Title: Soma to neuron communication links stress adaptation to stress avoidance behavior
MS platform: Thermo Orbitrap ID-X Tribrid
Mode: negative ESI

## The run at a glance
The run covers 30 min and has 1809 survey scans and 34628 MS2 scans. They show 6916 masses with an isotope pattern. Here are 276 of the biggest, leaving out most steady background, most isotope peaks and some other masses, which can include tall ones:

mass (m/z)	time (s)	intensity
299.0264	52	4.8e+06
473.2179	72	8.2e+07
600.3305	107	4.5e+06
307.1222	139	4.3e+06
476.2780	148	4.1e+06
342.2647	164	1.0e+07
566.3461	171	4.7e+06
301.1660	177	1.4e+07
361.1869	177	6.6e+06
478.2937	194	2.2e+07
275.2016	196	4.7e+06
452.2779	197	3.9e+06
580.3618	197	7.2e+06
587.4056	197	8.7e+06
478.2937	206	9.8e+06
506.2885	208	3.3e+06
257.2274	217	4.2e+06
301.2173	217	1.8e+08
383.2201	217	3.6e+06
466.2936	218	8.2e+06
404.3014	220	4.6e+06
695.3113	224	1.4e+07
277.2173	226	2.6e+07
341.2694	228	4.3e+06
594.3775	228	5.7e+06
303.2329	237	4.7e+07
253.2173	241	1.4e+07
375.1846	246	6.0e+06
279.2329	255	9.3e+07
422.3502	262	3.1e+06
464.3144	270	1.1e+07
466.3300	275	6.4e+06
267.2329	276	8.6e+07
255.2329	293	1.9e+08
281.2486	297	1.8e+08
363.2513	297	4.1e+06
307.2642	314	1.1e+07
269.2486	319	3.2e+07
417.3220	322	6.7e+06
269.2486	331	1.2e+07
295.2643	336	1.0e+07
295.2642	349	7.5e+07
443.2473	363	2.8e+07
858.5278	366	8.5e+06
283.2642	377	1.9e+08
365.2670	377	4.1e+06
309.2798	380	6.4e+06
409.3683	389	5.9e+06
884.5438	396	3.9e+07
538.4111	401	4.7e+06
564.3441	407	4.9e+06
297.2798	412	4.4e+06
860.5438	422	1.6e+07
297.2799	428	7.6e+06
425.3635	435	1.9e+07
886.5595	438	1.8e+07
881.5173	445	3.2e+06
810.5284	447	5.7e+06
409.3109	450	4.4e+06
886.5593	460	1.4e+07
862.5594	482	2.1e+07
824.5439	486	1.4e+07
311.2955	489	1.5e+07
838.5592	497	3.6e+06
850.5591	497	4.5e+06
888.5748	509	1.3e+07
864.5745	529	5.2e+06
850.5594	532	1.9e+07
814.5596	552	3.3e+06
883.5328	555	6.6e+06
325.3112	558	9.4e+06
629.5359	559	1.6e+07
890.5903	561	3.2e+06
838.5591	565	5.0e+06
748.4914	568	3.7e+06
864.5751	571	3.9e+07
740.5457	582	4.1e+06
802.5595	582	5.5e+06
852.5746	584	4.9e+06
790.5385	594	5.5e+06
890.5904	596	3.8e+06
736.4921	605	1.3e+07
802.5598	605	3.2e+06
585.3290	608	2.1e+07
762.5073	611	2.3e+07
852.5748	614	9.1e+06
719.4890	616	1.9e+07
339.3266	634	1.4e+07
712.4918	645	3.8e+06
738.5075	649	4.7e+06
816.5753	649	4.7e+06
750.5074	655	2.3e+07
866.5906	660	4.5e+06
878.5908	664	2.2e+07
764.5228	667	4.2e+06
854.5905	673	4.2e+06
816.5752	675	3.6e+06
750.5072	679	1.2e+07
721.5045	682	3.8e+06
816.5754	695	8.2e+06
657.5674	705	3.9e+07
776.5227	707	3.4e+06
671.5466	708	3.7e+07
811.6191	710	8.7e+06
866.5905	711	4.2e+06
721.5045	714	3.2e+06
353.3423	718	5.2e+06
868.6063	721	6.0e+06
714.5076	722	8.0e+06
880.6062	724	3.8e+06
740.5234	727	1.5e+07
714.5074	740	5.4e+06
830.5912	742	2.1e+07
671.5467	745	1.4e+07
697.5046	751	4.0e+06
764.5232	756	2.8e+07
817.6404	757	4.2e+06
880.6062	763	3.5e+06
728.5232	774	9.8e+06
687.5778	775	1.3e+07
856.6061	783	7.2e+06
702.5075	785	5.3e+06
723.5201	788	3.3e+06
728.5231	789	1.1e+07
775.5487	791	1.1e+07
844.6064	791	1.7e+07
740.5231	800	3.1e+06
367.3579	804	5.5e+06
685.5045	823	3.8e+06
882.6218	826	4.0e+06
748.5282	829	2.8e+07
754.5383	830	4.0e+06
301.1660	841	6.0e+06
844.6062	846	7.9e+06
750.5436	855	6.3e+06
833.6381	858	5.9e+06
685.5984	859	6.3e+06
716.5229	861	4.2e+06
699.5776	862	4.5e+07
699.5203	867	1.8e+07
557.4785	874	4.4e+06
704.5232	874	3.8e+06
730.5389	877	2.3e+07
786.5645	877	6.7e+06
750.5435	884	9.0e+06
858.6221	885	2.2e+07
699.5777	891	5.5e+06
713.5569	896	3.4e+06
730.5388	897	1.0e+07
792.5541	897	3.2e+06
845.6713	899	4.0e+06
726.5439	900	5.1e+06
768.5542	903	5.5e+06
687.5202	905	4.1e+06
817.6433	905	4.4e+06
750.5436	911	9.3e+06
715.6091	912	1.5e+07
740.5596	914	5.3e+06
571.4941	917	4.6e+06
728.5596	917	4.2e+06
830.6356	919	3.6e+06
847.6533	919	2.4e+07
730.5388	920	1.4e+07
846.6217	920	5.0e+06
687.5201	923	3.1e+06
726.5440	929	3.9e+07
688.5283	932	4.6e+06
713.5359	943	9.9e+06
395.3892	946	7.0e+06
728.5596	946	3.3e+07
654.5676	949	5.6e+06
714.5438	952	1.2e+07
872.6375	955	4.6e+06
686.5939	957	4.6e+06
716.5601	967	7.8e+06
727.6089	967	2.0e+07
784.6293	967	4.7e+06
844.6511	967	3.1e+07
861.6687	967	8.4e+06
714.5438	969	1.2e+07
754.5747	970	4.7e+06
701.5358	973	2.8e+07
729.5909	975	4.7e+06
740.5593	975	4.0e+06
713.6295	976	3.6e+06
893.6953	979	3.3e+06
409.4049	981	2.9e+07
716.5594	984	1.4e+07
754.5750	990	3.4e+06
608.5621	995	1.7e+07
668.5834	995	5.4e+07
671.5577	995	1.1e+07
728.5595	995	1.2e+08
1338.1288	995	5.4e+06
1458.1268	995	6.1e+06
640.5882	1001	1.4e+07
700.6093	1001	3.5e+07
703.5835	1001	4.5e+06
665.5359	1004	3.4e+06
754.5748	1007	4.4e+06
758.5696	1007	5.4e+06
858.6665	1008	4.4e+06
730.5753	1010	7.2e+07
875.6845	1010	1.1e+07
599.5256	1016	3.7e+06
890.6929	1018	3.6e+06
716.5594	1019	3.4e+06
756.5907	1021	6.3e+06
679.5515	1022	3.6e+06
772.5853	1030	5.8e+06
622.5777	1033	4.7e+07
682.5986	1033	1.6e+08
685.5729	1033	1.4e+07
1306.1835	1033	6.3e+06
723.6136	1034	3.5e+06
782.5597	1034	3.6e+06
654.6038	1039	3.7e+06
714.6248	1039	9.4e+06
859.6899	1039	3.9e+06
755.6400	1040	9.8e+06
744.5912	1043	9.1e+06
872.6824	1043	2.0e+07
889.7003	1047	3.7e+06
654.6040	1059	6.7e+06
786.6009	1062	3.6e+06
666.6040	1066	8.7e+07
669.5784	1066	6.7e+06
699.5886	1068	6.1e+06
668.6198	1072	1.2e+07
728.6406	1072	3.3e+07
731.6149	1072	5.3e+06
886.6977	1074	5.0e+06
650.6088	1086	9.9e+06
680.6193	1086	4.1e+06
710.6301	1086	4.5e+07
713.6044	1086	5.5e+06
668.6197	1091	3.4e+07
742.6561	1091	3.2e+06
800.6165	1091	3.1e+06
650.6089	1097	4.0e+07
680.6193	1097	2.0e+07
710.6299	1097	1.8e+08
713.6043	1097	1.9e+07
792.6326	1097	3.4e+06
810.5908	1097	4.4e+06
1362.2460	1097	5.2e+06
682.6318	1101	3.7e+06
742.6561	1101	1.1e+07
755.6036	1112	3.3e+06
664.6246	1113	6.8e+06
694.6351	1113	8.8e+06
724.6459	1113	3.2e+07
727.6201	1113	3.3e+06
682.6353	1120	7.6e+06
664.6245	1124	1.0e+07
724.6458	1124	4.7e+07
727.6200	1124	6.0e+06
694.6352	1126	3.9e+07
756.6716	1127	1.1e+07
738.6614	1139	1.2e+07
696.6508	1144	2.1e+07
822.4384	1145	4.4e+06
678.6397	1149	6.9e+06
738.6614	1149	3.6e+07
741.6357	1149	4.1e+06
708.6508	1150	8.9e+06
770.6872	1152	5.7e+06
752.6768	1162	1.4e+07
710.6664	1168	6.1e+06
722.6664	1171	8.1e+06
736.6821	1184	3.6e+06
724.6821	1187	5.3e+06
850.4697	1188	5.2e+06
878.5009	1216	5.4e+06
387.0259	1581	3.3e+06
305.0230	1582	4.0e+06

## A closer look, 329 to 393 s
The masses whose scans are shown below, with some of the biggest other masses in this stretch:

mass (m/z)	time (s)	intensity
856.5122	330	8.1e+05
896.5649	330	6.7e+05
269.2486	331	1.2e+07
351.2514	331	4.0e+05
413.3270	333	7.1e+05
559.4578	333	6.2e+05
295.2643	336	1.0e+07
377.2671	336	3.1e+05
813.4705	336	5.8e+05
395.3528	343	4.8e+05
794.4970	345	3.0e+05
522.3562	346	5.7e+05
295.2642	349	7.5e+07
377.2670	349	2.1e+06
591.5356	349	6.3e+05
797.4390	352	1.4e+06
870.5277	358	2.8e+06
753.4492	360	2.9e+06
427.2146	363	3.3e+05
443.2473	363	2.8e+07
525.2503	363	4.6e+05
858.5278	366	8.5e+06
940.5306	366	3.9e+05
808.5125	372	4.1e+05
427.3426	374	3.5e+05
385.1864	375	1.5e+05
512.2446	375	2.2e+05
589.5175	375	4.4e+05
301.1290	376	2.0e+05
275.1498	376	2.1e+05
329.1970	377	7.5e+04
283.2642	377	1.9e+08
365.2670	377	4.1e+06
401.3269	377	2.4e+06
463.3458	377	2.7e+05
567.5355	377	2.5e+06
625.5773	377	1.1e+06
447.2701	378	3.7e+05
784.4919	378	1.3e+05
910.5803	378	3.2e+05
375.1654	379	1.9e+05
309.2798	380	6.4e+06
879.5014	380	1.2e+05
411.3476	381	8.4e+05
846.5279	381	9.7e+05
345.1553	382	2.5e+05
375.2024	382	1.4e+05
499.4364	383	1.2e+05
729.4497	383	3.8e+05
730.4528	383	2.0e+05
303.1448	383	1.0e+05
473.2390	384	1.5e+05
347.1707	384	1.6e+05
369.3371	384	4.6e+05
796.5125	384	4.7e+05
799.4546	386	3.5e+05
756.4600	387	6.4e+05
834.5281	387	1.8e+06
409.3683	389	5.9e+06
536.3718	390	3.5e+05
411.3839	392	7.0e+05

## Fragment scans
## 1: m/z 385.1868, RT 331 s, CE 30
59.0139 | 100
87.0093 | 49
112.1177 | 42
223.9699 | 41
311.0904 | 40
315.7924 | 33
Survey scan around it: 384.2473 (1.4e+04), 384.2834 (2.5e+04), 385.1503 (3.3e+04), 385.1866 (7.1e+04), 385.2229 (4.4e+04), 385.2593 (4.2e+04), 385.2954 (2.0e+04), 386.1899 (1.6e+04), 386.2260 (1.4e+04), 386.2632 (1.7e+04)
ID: Ion formula probably C19H29O8-. A better scan would help confirm this. Much of the strong signal is not assigned to this ion. The spectrum may be mixed.

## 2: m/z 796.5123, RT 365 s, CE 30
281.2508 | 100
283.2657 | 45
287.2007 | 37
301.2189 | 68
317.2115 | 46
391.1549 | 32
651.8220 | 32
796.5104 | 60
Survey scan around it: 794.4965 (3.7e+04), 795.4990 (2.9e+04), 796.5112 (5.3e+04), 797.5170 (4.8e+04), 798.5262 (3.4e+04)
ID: Ion formula probably C43H75NO10P-.

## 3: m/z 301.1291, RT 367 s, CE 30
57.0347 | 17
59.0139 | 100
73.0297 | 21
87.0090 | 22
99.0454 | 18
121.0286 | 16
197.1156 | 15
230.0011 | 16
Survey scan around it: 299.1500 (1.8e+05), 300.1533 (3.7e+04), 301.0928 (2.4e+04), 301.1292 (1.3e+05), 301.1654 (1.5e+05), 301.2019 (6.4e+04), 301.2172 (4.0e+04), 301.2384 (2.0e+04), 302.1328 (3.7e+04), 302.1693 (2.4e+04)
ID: Ion formula probably C14H21O7-. Estimated probability 0.87. The spectrum may be mixed.
Peaks: 57.0347: C3H5O-; 59.0139: C2H3O2-; 73.0297: C3H5O2-; 87.0090: C3H3O3-; 99.0454: C5H7O2-; 121.0286: C7H5O2-

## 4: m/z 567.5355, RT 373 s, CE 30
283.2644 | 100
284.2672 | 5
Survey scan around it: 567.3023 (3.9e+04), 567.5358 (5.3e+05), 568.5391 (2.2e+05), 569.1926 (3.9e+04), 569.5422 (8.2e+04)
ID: Ion formula C36H71O4-; adduct and structure open. Estimated probability 1.00.
Peaks: 283.2644: C18H35O2-

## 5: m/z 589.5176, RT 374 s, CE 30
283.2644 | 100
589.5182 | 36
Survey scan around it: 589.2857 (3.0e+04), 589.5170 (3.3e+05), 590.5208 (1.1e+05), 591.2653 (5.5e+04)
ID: Ion formula C36H70NaO4-; adduct and structure open. Another ion of the same compound would help confirm this. Estimated probability 0.97.
Peaks: 283.2644: C18H35O2-; 589.5182: C36H70NaO4- precursor

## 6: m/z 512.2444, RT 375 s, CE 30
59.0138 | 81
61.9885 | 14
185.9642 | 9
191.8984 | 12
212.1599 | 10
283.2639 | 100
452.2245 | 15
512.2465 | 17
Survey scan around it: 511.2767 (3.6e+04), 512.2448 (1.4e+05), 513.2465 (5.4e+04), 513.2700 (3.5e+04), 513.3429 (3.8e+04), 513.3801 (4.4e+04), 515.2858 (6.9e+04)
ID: Precursor loses C2H4O2 to 452.2245.

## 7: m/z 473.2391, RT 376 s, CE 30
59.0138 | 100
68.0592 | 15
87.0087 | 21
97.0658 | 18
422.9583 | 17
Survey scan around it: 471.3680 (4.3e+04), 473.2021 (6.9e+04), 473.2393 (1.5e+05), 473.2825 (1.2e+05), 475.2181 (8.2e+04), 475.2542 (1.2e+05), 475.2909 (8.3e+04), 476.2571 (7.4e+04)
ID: Ion formula C23H37O10-; adduct and structure open. Another ion of the same compound would help confirm this. Estimated probability 0.90.
Peaks: 59.0138: C2H3O2-; 87.0087: C3H3O3-; 97.0658: C6H9O-

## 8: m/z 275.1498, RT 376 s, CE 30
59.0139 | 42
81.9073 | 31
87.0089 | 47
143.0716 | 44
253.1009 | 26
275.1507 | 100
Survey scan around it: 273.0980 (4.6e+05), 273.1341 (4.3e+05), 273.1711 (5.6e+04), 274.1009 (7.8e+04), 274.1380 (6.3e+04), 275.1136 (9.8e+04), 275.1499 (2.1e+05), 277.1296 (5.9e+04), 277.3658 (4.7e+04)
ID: Ion C13H23O6-, likely [M-H]- of C13H24O6; structure open. Estimated probability 0.72.
Peaks: 59.0139: C2H3O2-; 87.0089: C3H3O3-; 143.0716: C7H11O3-; 275.1507: C13H23O6- precursor

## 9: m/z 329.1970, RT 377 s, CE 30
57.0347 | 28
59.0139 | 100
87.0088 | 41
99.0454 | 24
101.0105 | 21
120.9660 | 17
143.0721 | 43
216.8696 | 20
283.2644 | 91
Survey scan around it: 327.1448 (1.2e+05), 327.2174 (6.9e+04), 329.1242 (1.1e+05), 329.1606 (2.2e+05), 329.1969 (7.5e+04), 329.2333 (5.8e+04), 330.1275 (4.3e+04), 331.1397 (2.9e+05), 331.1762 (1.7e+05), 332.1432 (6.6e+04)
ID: Ion formula C17H29O6-; adduct and structure open. A better scan would help confirm this. Estimated probability 0.91. The spectrum may be mixed.
Peaks: 57.0347: C3H5O-; 59.0139: C2H3O2-; 87.0088: C3H3O3-; 99.0454: C5H7O2-; 143.0721: C7H11O3-

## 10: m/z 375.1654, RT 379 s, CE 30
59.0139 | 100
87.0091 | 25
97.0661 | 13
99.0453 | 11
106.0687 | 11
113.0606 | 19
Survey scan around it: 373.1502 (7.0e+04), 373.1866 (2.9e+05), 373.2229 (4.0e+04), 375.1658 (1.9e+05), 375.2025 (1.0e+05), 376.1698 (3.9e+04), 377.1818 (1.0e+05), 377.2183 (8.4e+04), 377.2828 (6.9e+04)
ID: Ion formula probably C17H27O9-. Estimated probability 0.62.
Peaks: 59.0139: C2H3O2-; 87.0091: C3H3O3-; 97.0661: C6H9O-; 99.0453: C5H7O2-; 113.0606: C6H9O2-

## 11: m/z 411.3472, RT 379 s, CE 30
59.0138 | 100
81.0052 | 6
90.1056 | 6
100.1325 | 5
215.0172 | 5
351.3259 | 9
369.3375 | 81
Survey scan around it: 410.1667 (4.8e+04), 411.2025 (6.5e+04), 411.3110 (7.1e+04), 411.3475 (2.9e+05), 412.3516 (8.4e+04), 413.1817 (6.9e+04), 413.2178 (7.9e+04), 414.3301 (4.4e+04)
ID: Ion C25H47O4-, likely [M-H]- of C25H48O4; structure open. Estimated probability 0.99. Class: Fatty Acyls.
Peaks: 59.0138: C2H3O2-; 351.3259: C23H43O2- loss of C2H4O2; 369.3375: C23H45O3- loss of C2H2O
Possible structures for C25H48O4 [M-H]- (probability): 9-acetyloxytricosanoic acid, CCCCCCCCCCCCCCC(CCCCCCCC(=O)O)OC(C)=O 0.07; 2-acetyloxytricosanoic acid, CCCCCCCCCCCCCCCCCCCCCC(OC(C)=O)C(=O)O 0.07; 2-acetyloxy-21-methyldocosanoic acid, CC(=O)OC(CCCCCCCCCCCCCCCCCCC(C)C)C(=O)O 0.05; not listed 0.81

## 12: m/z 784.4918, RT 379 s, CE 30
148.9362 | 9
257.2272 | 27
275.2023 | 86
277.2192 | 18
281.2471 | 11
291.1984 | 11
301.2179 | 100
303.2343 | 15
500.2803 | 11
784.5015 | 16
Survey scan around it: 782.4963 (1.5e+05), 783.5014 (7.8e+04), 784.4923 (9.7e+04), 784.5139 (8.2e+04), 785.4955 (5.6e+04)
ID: Ion C45H71NO8P-, likely [M-H]- of C45H72NO8P; structure open. Estimated probability 0.98. Class: Glycerophospholipids.
Peaks: 257.2272: C19H29-; 275.2023: C18H27O2-; 291.1984: C21H25N-•; 301.2179: C20H29O2-; 784.5015: C45H71NO8P- precursor
Possible structures for C45H72NO8P [M-H]- (probability): CCC=CCC=CCC=CCC=CCC=CCCCC(=O)OC(COC(=O)CCCCC=CCC=CCC=CCC=CCC)COP(=O)(O)OCCN(C)C 0.16; CCC=CCC=CCC=CCC=CCC=CCCCC(=O)OCC(COP(=O)(O)OCCN(C)C)OC(=O)CCCCC=CCC=CCC=CCC=CCC 0.14; not listed 0.70

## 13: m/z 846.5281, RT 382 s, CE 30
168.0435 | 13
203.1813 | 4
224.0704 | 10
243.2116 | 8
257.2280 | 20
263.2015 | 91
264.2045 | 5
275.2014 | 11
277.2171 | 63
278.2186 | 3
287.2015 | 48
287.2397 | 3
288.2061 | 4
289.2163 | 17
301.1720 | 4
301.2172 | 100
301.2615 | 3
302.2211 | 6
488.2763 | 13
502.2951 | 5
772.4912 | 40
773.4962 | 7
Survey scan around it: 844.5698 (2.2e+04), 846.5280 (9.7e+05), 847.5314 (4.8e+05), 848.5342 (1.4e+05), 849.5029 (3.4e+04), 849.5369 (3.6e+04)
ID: Level 3: PC 37:8 | C45H74NO8P | [M+CH3COO]-.
Peaks: 168.0435: C4H11NO4P-; 243.2116: C18H27-; 257.2280: C19H29-; 263.2015: C17H27O2-; 275.2014: C18H27O2-; 277.2171: C18H29O2-; 287.2015: C19H27O2-; 301.2172: C20H29O2-; 502.2951: C25H45NO7P-; 772.4912: C44H71NO8P- loss of C3H6O2

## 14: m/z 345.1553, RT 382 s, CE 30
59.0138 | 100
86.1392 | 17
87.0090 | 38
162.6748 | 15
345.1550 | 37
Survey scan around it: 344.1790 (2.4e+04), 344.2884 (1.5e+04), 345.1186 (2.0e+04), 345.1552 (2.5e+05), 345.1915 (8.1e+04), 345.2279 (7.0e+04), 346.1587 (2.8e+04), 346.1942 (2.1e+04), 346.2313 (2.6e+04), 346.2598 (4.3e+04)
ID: Ion formula C16H25O8-; adduct and structure open. A better scan would help confirm this. Estimated probability 0.96.
Peaks: 59.0138: C2H3O2-; 87.0090: C3H3O3-; 345.1550: C16H25O8- precursor

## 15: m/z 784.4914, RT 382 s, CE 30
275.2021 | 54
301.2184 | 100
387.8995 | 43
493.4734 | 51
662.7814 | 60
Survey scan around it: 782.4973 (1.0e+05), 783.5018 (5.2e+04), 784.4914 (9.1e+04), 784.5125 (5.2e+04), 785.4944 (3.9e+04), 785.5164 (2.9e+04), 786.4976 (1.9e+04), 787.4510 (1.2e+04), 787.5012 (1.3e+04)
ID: Ion formula probably C45H71NO8P-.

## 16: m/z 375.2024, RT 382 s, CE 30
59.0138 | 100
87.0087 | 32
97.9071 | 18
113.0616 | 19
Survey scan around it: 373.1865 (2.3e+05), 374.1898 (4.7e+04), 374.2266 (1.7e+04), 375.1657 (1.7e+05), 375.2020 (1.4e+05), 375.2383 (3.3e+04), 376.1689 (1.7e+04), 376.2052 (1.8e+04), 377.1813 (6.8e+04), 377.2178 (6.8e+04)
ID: Ion formula C18H31O8-; adduct and structure open. Estimated probability 0.99.
Peaks: 59.0138: C2H3O2-; 87.0087: C3H3O3-; 113.0616: C6H9O2-

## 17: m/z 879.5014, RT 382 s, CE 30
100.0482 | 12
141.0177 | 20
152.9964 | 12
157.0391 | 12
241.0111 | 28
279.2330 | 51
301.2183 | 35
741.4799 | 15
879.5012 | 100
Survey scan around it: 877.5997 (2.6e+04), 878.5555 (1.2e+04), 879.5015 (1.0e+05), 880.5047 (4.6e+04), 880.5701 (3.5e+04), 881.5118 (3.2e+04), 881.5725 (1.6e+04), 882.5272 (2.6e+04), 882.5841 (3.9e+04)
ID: phosphatidylinositol; PI 18:2_20:5; C47H77O13P; [M-H]-.
Peaks: 152.9964: C3H6O5P-; 241.0111: C6H10O8P-; 279.2330: C18H31O2-; 301.2183: C20H29O2-; 879.5012: C47H76O13P- precursor

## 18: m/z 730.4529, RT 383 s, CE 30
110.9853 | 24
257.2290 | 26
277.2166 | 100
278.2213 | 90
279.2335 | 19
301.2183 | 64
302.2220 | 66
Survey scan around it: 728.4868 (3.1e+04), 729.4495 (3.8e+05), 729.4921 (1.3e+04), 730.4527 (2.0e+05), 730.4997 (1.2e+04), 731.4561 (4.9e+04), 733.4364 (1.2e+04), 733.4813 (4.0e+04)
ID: Ion formula probably C42H66O8P-. What was isolated is the M+1 isotope of that ion. Estimated probability 0.72.

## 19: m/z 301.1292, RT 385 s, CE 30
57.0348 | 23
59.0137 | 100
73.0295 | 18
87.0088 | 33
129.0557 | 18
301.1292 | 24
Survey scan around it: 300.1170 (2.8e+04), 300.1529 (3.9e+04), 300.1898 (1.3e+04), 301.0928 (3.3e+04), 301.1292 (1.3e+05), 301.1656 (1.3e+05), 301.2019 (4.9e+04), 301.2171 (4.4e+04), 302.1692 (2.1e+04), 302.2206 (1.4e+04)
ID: Ion formula C14H21O7-; adduct and structure open. Estimated probability 0.92.
Peaks: 57.0348: C3H5O-; 59.0137: C2H3O2-; 73.0295: C3H5O2-; 87.0088: C3H3O3-; 129.0557: C6H9O3-; 301.1292: C14H21O7- precursor

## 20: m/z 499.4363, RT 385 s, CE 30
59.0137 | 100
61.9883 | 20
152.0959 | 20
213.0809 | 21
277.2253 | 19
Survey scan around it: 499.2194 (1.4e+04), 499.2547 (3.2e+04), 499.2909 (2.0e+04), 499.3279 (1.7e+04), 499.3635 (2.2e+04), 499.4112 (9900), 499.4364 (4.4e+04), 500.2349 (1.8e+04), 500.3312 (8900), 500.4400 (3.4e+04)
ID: Not annotated. The spectrum may be mixed.

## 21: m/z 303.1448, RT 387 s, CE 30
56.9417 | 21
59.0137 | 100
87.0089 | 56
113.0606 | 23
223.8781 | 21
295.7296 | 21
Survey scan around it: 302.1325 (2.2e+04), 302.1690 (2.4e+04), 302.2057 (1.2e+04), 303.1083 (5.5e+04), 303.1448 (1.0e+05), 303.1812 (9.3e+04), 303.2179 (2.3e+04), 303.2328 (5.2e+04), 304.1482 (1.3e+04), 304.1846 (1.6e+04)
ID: Ion formula probably C14H23O7-. Estimated probability 0.57. The spectrum may be mixed.
Peaks: 59.0137: C2H3O2-; 87.0089: C3H3O3-; 113.0606: C6H9O2-

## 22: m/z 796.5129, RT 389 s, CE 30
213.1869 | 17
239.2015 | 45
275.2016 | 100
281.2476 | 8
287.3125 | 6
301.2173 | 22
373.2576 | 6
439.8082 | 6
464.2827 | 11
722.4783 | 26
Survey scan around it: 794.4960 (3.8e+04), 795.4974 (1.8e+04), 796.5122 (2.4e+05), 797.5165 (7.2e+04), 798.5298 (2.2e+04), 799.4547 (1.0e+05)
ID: [M+CH3COO]- of PC 33:5, C41H72NO8P (rule-based lipid annotation).
Peaks: 213.1869: C13H25O2-; 239.2015: C15H27O2-; 275.2016: C18H27O2-; 301.2173: C20H29O2-; 722.4783: C40H69NO8P- loss of C3H6O2

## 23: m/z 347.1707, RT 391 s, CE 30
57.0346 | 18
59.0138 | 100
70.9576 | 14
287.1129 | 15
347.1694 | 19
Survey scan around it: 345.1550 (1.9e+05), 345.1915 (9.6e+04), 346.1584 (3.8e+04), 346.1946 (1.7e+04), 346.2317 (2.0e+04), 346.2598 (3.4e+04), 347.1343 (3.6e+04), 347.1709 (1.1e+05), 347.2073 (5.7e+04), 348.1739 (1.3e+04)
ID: Ion formula C16H27O8-; adduct and structure open. Estimated probability 0.99.
Peaks: 57.0346: C3H5O-; 59.0138: C2H3O2-; 287.1129: C13H19O7- loss of C3H8O; 347.1694: C16H27O8- precursor

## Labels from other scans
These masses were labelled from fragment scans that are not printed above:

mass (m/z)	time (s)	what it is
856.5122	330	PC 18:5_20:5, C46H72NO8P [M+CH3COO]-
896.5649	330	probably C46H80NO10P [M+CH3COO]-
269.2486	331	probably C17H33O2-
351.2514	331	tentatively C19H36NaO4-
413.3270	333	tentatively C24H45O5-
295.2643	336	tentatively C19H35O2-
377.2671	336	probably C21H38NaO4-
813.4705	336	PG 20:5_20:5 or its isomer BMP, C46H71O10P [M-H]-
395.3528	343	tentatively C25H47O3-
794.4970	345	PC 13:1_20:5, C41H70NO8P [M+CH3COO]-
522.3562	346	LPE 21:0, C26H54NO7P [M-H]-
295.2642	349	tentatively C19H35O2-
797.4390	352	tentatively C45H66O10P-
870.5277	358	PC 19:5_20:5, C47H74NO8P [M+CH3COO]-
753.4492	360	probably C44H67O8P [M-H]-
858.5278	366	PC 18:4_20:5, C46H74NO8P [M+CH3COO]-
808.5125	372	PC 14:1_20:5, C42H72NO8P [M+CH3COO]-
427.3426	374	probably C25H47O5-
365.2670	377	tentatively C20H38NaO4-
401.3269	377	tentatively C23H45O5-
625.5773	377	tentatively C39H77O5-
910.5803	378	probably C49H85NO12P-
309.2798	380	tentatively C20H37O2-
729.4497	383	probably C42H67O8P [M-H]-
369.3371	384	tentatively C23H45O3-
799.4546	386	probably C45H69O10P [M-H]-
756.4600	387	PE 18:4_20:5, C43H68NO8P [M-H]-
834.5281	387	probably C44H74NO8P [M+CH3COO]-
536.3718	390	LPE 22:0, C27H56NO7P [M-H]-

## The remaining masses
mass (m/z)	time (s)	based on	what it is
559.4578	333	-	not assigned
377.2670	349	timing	probably [M-H+CH3COONa]- of the molecule that gives 295.2642 (tentatively C19H36O2)
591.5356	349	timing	probably [2M-H]- of the molecule that gives 295.2642 (tentatively C19H36O2)
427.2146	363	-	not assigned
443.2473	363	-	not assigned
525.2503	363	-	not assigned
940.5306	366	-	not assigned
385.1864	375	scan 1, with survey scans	probably an isotope peak of 383.1893, and not the ion that its scan alone suggests
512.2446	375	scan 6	not assigned
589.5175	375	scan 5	probably C36H70NaO4-
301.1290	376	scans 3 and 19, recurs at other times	tentatively C14H21O7- (the spectrum may be mixed) (perhaps background, or a peak's tail)
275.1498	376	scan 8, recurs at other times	probably C13H24O6 [M-H]- (perhaps background, or a peak's tail)
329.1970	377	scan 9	probably C17H29O6- (the spectrum may be mixed)
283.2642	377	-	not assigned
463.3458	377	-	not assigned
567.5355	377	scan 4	C36H71O4-
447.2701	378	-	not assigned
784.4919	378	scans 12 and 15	probably C45H72NO8P [M-H]-
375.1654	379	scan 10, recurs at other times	tentatively C17H27O9- (perhaps background, or a peak's tail)
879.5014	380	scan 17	PI 18:2_20:5, C47H77O13P [M-H]-
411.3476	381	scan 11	probably C25H48O4 [M-H]-
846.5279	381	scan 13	PC 37:8, C45H74NO8P [M+CH3COO]-
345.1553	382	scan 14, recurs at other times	probably C16H25O8- (perhaps background, or a peak's tail)
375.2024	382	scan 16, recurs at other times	C18H31O8- (perhaps background, or a peak's tail)
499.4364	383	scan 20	not assigned
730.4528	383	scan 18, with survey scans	probably an isotope peak of 729.4497
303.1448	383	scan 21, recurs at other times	tentatively C14H23O7- (the spectrum may be mixed) (perhaps background, or a peak's tail)
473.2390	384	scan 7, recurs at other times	probably C23H37O10- (perhaps background, or a peak's tail)
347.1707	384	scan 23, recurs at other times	C16H27O8- (perhaps background, or a peak's tail)
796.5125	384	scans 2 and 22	PC 33:5, C41H72NO8P [M+CH3COO]-
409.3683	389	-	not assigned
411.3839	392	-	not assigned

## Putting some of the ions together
- At 349 s, 3 masses probably come from one molecule, C19H36O2: 295.2642 [M-H]-, 377.2670 [M-H+CH3COONa]- and 591.5356 [2M-H]-.